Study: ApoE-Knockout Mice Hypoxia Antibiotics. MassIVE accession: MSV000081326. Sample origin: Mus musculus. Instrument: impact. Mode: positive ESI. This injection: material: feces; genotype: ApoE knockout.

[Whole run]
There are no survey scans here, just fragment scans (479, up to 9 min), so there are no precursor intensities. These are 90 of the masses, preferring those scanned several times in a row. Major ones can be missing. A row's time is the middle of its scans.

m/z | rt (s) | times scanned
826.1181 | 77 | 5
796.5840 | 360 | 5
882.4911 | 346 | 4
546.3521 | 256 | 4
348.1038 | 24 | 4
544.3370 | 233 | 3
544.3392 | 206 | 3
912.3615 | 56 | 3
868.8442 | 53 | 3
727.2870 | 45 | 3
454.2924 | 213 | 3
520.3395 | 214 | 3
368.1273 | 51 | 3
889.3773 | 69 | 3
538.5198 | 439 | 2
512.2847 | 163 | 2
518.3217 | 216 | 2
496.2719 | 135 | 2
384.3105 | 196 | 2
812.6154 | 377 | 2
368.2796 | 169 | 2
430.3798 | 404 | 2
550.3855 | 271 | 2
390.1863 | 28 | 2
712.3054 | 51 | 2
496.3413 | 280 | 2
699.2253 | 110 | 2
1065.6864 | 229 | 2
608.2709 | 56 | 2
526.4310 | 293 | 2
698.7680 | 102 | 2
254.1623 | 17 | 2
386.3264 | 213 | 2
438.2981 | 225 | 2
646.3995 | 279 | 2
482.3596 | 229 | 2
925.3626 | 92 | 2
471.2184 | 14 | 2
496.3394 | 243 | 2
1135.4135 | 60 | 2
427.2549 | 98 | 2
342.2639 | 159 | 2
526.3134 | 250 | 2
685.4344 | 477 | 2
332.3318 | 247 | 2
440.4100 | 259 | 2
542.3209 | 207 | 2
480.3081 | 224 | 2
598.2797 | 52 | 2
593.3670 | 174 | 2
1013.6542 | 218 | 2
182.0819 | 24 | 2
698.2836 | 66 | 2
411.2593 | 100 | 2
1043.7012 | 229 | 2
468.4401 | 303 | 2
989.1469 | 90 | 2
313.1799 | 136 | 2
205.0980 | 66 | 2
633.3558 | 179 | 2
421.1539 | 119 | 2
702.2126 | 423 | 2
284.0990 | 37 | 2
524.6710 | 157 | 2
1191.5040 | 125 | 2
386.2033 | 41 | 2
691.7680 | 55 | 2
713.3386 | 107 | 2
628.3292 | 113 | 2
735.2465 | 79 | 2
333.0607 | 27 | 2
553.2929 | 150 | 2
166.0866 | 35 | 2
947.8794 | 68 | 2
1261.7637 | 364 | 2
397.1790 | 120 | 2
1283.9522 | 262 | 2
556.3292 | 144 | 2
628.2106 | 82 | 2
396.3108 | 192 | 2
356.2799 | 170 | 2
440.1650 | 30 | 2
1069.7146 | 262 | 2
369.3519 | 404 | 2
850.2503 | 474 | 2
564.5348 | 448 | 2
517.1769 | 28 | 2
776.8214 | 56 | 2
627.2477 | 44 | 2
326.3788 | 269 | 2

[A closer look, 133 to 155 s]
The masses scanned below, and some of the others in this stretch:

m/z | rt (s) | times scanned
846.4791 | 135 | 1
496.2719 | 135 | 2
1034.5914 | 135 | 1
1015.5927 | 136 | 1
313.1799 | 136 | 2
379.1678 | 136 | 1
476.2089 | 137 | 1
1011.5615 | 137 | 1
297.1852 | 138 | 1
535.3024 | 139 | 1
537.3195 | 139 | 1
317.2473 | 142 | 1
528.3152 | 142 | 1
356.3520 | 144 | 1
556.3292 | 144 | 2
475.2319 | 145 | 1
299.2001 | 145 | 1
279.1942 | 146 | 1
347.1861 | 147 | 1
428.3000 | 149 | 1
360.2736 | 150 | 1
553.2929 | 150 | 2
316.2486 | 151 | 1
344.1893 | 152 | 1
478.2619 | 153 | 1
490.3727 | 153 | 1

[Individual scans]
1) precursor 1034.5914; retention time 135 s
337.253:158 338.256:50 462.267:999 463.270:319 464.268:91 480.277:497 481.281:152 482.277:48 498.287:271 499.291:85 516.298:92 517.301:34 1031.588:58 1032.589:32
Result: Ion C46H92N5O16S2+, likely [2M+NH4]+ of C23H44N2O8S; structure open. Class: Fatty Acyls. This ion alone may not settle the call.

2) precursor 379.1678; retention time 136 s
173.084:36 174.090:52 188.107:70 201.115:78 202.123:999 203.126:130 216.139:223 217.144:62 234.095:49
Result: Ion C19H27N2O4S+, likely [M+H]+ of C19H26N2O4S; structure open. This scan alone may not settle the call.
Peak formulas, by exact mass:
- m/z 174.090 C11H12NO+
- m/z 188.107 C12H14NO+
- m/z 202.123 C13H16NO+
- m/z 216.139 C14H18NO+
- m/z 234.095 C13H16NOS+

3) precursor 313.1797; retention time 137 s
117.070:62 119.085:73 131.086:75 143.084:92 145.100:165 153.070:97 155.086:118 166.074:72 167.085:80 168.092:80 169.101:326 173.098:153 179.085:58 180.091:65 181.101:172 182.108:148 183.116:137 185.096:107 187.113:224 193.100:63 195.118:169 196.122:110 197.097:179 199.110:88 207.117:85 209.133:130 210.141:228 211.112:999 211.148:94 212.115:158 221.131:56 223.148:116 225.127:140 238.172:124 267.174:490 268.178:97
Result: Ion C20H25O3+, likely [M+H]+ of C20H24O3; structure open.
Peak formulas, by exact mass:
- m/z 117.070 C9H9+
- m/z 119.085 C9H11+
- m/z 131.086 C10H11+
- m/z 153.070 C12H9+
- m/z 155.086 C12H11+
- m/z 167.085 C13H11+
- m/z 169.101 C13H13+
- m/z 173.098 C12H13O+
- m/z 179.085 C14H11+
- m/z 181.101 C14H13+
- m/z 183.116 C14H15+
- m/z 185.096 C13H13O+
- m/z 187.113 C13H15O+
- m/z 193.100 C15H13+
- m/z 195.118 C15H15+
- m/z 197.097 C14H13O+
- m/z 199.110 C14H15O+
- m/z 207.117 C16H15+
- m/z 209.133 C16H17+
- m/z 211.112 C15H15O+
- m/z 211.148 C16H19+
- m/z 221.131 C17H17+ (loss of C3H8O3)
- m/z 223.148 C17H19+ (loss of C3H6O3)
- m/z 225.127 C16H17O+ (loss of C4H8O2)
- m/z 267.174 C19H23O+ (loss of CH2O2)
Structure candidates for C20H24O3 [M+H]+, most likely first:
- 26% CCc1c(C)ccc2c1C(=O)CC1C3(C)CCCC21COC3=O
- 8% C=C(C)c1ccc2c(c1)C(=O)CC1C(C)(C(=O)O)CCCC21C (in silico)
- 4% CCc1c(C)ccc2c1C(=O)CC1C3(C)CCCC21OCC3=O
- 62% other

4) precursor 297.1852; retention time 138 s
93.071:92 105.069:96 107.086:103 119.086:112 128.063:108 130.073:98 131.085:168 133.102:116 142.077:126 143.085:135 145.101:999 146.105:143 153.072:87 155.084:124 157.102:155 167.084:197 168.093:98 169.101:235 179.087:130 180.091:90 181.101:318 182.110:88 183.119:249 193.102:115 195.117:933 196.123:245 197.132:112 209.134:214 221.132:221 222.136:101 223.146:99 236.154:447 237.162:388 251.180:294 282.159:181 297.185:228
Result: Composition C20H25O2+; not identified further.
Peak formulas, by exact mass:
- m/z 93.071 C7H9+
- m/z 105.069 C8H9+
- m/z 107.086 C8H11+
- m/z 119.086 C9H11+
- m/z 131.085 C10H11+
- m/z 133.102 C10H13+
- m/z 143.085 C11H11+
- m/z 145.101 C11H13+
- m/z 155.084 C12H11+
- m/z 157.102 C12H13+
- m/z 167.084 C13H11+
- m/z 169.101 C13H13+
- m/z 179.087 C14H11+
- m/z 181.101 C14H13+
- m/z 183.119 C14H15+
- m/z 193.102 C15H13+
- m/z 195.117 C15H15+
- m/z 197.132 C15H17+
- m/z 209.134 C16H17+ (loss of C4H8O2)
- m/z 221.132 C17H17+ (loss of C3H8O2)
- m/z 237.162 C18H21+ (loss of C2H4O2)
- m/z 251.180 C19H23+ (loss of CH2O2)
- m/z 297.185 C20H25O2+ precursor

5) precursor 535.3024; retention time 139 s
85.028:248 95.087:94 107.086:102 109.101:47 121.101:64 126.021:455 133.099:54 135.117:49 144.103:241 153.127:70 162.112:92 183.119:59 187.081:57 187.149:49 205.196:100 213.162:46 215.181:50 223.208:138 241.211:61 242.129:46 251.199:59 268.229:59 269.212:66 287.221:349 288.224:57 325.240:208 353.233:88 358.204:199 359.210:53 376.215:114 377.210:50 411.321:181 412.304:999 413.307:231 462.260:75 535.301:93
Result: Ion C25H47N2O8S+, likely [M+H]+ of C25H46N2O8S; structure open. This scan alone may not settle the call.
Peak formulas, by exact mass:
- m/z 85.028 C4H5O2+
- m/z 95.087 C7H11+
- m/z 107.086 C8H11+
- m/z 109.101 C8H13+
- m/z 121.101 C9H13+
- m/z 126.021 C2H8NO3S+
- m/z 135.117 C10H15+
- m/z 144.103 C7H14NO2+
- m/z 153.127 C10H17O+
- m/z 162.112 C7H16NO3+
- m/z 183.119 C11H19S+
- m/z 187.149 C14H19+
- m/z 205.196 C15H25+
- m/z 213.162 C16H21+
- m/z 215.181 C16H23+
- m/z 268.229 C16H30NO2+
- m/z 269.212 C16H29O3+
- m/z 287.221 C16H31O4+
- m/z 358.204 C18H32NO4S+
- m/z 376.215 C18H34NO5S+
- m/z 377.210 C17H33N2O5S+
- m/z 411.321 C23H43N2O4+
- m/z 412.304 C23H42NO5+
- m/z 535.301 C25H47N2O8S+ precursor
Structure candidates for C25H46N2O8S [M+H]+, most likely first:
- 16% C[N+](C)(C)CC(CC(=O)[O-])OC(=O)CCCCCCCC=CCCCCCC(=O)NCCS(=O)(=O)O (in silico)
- 84% other

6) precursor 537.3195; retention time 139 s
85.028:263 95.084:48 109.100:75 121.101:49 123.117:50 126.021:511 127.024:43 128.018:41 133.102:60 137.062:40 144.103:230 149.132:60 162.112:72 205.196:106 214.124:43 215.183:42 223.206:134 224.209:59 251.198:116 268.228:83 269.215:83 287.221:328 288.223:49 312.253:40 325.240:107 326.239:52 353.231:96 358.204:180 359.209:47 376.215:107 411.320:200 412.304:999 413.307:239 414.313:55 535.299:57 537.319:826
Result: Ion C25H49N2O8S+, likely [M+H]+ of C25H48N2O8S; structure open. Class: Fatty Acyls.
Peak formulas, by exact mass:
- m/z 85.028 C4H5O2+
- m/z 109.100 C8H13+
- m/z 121.101 C9H13+
- m/z 123.117 C9H15+
- m/z 126.021 C2H8NO3S+
- m/z 133.102 C10H13+
- m/z 144.103 C7H14NO2+
- m/z 149.132 C11H17+
- m/z 162.112 C7H16NO3+
- m/z 205.196 C15H25+
- m/z 215.183 C13H27S+
- m/z 223.206 C15H27O+
- m/z 251.198 C11H27N2O4+
- m/z 268.228 C16H30NO2+
- m/z 287.221 C16H31O4+
- m/z 358.204 C18H32NO4S+
- m/z 376.215 C18H34NO5S+
- m/z 411.320 C23H43N2O4+
- m/z 412.304 C23H42NO5+
- m/z 537.319 C25H49N2O8S+ precursor
Structure candidates for C25H48N2O8S [M+H]+, most likely first:
- 22% C[N+](C)(C)CC(CC(=O)[O-])OC(=O)CCCCCCCCCCCCCCC(=O)NCCS(=O)(=O)O (in silico)
- 78% other

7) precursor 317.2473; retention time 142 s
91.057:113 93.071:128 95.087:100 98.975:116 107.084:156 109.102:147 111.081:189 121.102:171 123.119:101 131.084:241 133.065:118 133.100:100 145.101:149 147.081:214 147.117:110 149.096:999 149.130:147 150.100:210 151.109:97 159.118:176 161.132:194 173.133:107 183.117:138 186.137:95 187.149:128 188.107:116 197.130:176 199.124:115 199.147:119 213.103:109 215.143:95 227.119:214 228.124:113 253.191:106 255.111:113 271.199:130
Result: Ion C21H33O2+, likely [M+H]+ of C21H32O2; structure open.
Peak formulas, by exact mass:
- m/z 93.071 C7H9+
- m/z 95.087 C7H11+
- m/z 107.084 C8H11+
- m/z 109.102 C8H13+
- m/z 111.081 C7H11O+
- m/z 121.102 C9H13+
- m/z 131.084 C10H11+
- m/z 133.065 C9H9O+
- m/z 133.100 C10H13+
- m/z 145.101 C11H13+
- m/z 147.081 C10H11O+
- m/z 147.117 C11H15+
- m/z 149.096 C10H13O+
- m/z 159.118 C12H15+
- m/z 161.132 C12H17+
- m/z 173.133 C13H17+
- m/z 187.149 C14H19+
- m/z 199.147 C15H19+
- m/z 215.143 C15H19O+
Structure candidates for C21H32O2 [M+H]+, most likely first:
- 15% CCOC1CCC2C3CCC4=C(CCC(=O)C4)C3CCC12CC
- 4% pregnenolone, CC(=O)C1CCC2C3CC=C4CC(O)CCC4(C)C3CCC12C
- 4% CCOC1CC(C)C2C3CCC4=CC(=O)CCC4C3CCC12C
- 77% other

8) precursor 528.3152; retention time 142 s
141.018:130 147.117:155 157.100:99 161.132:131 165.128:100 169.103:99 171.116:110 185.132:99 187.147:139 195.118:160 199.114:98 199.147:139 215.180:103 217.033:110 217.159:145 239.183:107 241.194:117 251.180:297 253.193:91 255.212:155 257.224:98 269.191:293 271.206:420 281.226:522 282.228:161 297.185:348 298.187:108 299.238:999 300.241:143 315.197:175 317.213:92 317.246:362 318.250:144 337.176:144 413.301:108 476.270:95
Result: Best ion formula, uncertain: C27H46NO9+.
Peak formulas, by exact mass:
- m/z 141.018 C6H5O4+
- m/z 147.117 C11H15+
- m/z 157.100 C12H13+
- m/z 161.132 C12H17+
- m/z 165.128 C11H17O+
- m/z 169.103 C13H13+
- m/z 171.116 C13H15+
- m/z 185.132 C14H17+
- m/z 187.147 C14H19+
- m/z 195.118 C15H15+
- m/z 199.114 C14H15O+
- m/z 199.147 C15H19+
- m/z 215.180 C16H23+
- m/z 217.033 C8H9O7+
- m/z 217.159 C15H21O+
- m/z 241.194 C18H25+
- m/z 251.180 C19H23+
- m/z 253.193 C19H25+
- m/z 255.212 C19H27+
- m/z 269.191 C19H25O+
- m/z 271.206 C19H27O+
- m/z 281.226 C21H29+
- m/z 299.238 C21H31O+
- m/z 317.213 C20H29O3+
- m/z 317.246 C21H33O2+
Structure candidates for C27H42O9 [M+NH4]+, most likely first:
- 14% 17alpha-hydroxypregnanolone glucuronide, CC(=O)C1(O)CCC2C3CCC4CC(OC5OC(C(=O)O)C(O)C(O)C5O)CCC4(C)C3CCC21C
- 86% other

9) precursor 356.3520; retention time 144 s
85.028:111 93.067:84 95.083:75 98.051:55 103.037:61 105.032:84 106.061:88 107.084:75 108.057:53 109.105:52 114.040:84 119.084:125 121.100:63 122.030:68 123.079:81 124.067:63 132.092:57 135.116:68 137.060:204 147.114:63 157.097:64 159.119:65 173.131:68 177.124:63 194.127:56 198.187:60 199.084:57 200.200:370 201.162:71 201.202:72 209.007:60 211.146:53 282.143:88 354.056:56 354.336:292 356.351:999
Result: Best ion formula, uncertain: C22H46NO2+.

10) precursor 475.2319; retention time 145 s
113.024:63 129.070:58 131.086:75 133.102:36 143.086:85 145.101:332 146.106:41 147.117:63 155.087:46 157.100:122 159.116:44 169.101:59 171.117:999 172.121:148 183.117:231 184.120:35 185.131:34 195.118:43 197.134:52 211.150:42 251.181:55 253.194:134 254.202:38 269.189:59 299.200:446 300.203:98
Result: Ion C26H35O8+, likely [M+H]+ of C26H34O8; structure open.
Peak formulas, by exact mass:
- m/z 113.024 C5H5O3+
- m/z 129.070 C10H9+
- m/z 131.086 C10H11+
- m/z 143.086 C11H11+
- m/z 145.101 C11H13+
- m/z 147.117 C11H15+
- m/z 155.087 C12H11+
- m/z 157.100 C12H13+
- m/z 159.116 C12H15+
- m/z 169.101 C13H13+
- m/z 171.117 C13H15+
- m/z 183.117 C14H15+
- m/z 195.118 C15H15+
- m/z 197.134 C15H17+
- m/z 211.150 C16H19+
- m/z 251.181 C19H23+
- m/z 253.194 C19H25+
- m/z 269.189 C19H25O+
- m/z 299.200 C20H27O2+

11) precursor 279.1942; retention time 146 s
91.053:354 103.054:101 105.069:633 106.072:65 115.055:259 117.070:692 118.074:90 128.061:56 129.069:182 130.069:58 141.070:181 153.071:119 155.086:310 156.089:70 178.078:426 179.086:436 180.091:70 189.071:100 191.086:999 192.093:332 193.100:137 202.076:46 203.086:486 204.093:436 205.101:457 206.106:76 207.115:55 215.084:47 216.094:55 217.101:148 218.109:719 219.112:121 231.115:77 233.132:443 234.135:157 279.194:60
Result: Fragments with one fitting formula: 103.054 C8H7+. Formula: undetermined. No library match.

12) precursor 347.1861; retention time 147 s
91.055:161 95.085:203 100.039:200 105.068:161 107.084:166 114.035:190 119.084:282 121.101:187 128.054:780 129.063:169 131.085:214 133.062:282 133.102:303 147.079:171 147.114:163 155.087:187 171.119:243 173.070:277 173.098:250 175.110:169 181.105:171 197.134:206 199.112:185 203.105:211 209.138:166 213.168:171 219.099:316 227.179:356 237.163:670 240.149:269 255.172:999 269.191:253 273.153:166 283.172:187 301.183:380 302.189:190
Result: Ion C20H27O5+, likely [M+H]+ of C20H26O5; structure open.
Peak formulas, by exact mass:
- m/z 91.055 C7H7+
- m/z 95.085 C7H11+
- m/z 107.084 C8H11+
- m/z 121.101 C9H13+
- m/z 131.085 C10H11+
- m/z 133.102 C10H13+
- m/z 147.079 C10H11O+
- m/z 155.087 C12H11+
- m/z 173.098 C12H13O+
- m/z 181.105 C7H17O5+
- m/z 197.134 C15H17+
- m/z 199.112 C14H15O+
- m/z 203.105 C13H15O2+
- m/z 209.138 C9H21O5+
- m/z 227.179 C17H23+
- m/z 237.163 C18H21+
- m/z 255.172 C18H23O+ (loss of C2H4O4)
- m/z 269.191 C19H25O+ (loss of CH2O4)
- m/z 283.172 C19H23O2+ (loss of CH2O2 + H2O)
- m/z 301.183 C19H25O3+ (loss of CH2O2)

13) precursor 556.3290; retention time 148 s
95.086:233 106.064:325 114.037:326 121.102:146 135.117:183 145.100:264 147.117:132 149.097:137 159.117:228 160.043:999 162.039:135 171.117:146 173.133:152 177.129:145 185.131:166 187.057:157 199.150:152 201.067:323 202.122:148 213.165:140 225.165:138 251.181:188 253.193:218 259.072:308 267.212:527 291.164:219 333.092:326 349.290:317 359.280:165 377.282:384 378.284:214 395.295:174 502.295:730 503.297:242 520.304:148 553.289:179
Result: Ion C29H50NO7S+, likely [M+H]+ of C29H49NO7S; structure open. Class: Steroids and steroid derivatives. This scan alone may not settle the call.
Peak formulas, by exact mass:
- m/z 95.086 C7H11+
- m/z 106.064 C7H8N+
- m/z 114.037 C5H8NS+
- m/z 121.102 C9H13+
- m/z 135.117 C10H15+
- m/z 145.100 C11H13+
- m/z 147.117 C11H15+
- m/z 149.097 C10H13O+
- m/z 159.117 C12H15+
- m/z 160.043 C6H10NO2S+
- m/z 171.117 C13H15+
- m/z 173.133 C13H17+
- m/z 177.129 C12H17O+
- m/z 185.131 C14H17+
- m/z 187.057 C12H11S+
- m/z 202.122 C13H16NO+
- m/z 253.193 C19H25+
- m/z 291.164 C14H27O4S+
- m/z 377.282 C27H37O+

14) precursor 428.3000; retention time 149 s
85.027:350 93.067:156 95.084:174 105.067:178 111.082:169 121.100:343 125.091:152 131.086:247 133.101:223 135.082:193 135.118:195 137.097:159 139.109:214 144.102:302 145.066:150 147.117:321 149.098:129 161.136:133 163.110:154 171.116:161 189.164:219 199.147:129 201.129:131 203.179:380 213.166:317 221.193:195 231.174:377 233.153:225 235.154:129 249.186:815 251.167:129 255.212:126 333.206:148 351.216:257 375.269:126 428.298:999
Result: Tentatively the lipid CAR 16:2;O2 (C23H41NO6, [M+H]+).
Peak formulas, by exact mass:
- m/z 85.027 C4H5O2+
- m/z 111.082 C7H11O+
- m/z 121.100 C9H13+
- m/z 131.086 C10H11+
- m/z 133.101 C10H13+
- m/z 135.082 C9H11O+
- m/z 135.118 C10H15+
- m/z 137.097 C9H13O+
- m/z 144.102 C7H14NO2+
- m/z 145.066 C10H9O+
- m/z 147.117 C11H15+
- m/z 163.110 C11H15O+
- m/z 171.116 C13H15+
- m/z 189.164 C14H21+
- m/z 199.147 C15H19+
- m/z 201.129 C14H17O+
- m/z 203.179 C15H23+
- m/z 213.166 C16H21+
- m/z 231.174 C16H23O+
- m/z 233.153 C15H21O2+
- m/z 235.154 C11H23O5+
- m/z 249.186 C16H25O2+
- m/z 333.206 C20H29O4+
- m/z 351.216 C20H31O5+
- m/z 428.298 C23H42NO6+ precursor

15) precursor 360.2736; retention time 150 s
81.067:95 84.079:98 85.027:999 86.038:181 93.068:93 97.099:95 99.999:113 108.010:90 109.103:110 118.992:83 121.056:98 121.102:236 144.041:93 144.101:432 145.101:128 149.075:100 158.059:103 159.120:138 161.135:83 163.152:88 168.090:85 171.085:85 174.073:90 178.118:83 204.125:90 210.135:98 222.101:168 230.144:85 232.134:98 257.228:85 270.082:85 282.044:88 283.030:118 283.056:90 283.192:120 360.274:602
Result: Level 3: CAR 12:0;O | C19H37NO5 | [M+H]+.
Peak formulas, by exact mass:
- m/z 85.027 C4H5O2+
- m/z 109.103 C8H13+
- m/z 121.102 C9H13+
- m/z 144.101 C7H14NO2+
- m/z 145.101 C11H13+
- m/z 204.125 C9H18NO4+
- m/z 210.135 C8H20NO5+
- m/z 283.192 C16H27O4+
- m/z 360.274 C19H38NO5+ precursor

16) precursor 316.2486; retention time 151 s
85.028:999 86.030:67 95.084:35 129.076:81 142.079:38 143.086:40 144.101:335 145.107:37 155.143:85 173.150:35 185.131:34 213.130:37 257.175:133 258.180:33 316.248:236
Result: Lipid: CAR 10:0 (C17H33NO4, [M+H]+).
Peak formulas, by exact mass:
- m/z 85.028 C4H5O2+
- m/z 143.086 C11H11+
- m/z 144.101 C7H14NO2+
- m/z 155.143 C10H19O+
- m/z 257.175 C14H25O4+ (loss of C3H9N)
- m/z 316.248 C17H34NO4+ precursor

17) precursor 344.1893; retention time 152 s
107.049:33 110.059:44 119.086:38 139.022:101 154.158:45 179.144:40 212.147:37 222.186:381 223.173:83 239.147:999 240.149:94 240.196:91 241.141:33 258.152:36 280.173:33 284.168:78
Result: Best ion formula, uncertain: C17H30NO4S+.
Peak formulas, by exact mass:
- m/z 110.059 C6H8NO+
- m/z 139.022 C7H7OS+
- m/z 154.158 C10H20N+
- m/z 179.144 C12H19O+
- m/z 222.186 C14H24NO+
- m/z 239.147 C14H23OS+
- m/z 240.196 C14H26NO2+
- m/z 284.168 C15H26NO2S+ (loss of C2H4O2)

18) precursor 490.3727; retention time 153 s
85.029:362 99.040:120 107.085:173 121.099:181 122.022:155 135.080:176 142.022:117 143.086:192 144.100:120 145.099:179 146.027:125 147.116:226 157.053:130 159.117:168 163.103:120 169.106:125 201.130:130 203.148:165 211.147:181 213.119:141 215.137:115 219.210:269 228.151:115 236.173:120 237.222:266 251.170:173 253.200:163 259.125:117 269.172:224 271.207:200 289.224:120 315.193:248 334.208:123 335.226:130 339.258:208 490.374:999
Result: Best ion formula, uncertain: C26H52NO7+. This scan alone may not settle the call.

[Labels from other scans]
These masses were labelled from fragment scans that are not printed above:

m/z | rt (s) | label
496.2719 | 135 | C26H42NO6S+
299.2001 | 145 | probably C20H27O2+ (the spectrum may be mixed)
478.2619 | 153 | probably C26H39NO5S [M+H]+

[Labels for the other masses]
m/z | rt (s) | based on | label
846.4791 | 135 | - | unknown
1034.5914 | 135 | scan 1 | probably C23H44N2O8S [2M+NH4]+
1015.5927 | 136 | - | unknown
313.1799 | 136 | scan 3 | probably C20H24O3 [M+H]+
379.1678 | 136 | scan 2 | probably C19H26N2O4S [M+H]+
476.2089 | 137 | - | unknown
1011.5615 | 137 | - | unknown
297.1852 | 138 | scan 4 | C20H25O2+
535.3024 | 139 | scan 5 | probably C25H46N2O8S [M+H]+
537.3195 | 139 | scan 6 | probably C25H48N2O8S [M+H]+
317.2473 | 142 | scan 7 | probably C21H32O2 [M+H]+
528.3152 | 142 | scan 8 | tentatively C27H46NO9+
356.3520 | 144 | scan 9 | tentatively C22H46NO2+
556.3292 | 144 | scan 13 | probably C29H49NO7S [M+H]+
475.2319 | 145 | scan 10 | probably C26H34O8 [M+H]+
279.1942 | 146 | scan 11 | unknown
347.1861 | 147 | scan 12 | probably C20H26O5 [M+H]+
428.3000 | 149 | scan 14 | tentatively CAR 16:2;O2, C23H41NO6 [M+H]+
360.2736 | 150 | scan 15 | CAR 12:0;O, C19H37NO5 [M+H]+
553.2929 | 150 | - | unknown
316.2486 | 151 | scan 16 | CAR 10:0, C17H33NO4 [M+H]+
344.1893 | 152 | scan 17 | tentatively C17H30NO4S+
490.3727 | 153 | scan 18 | tentatively C26H52NO7+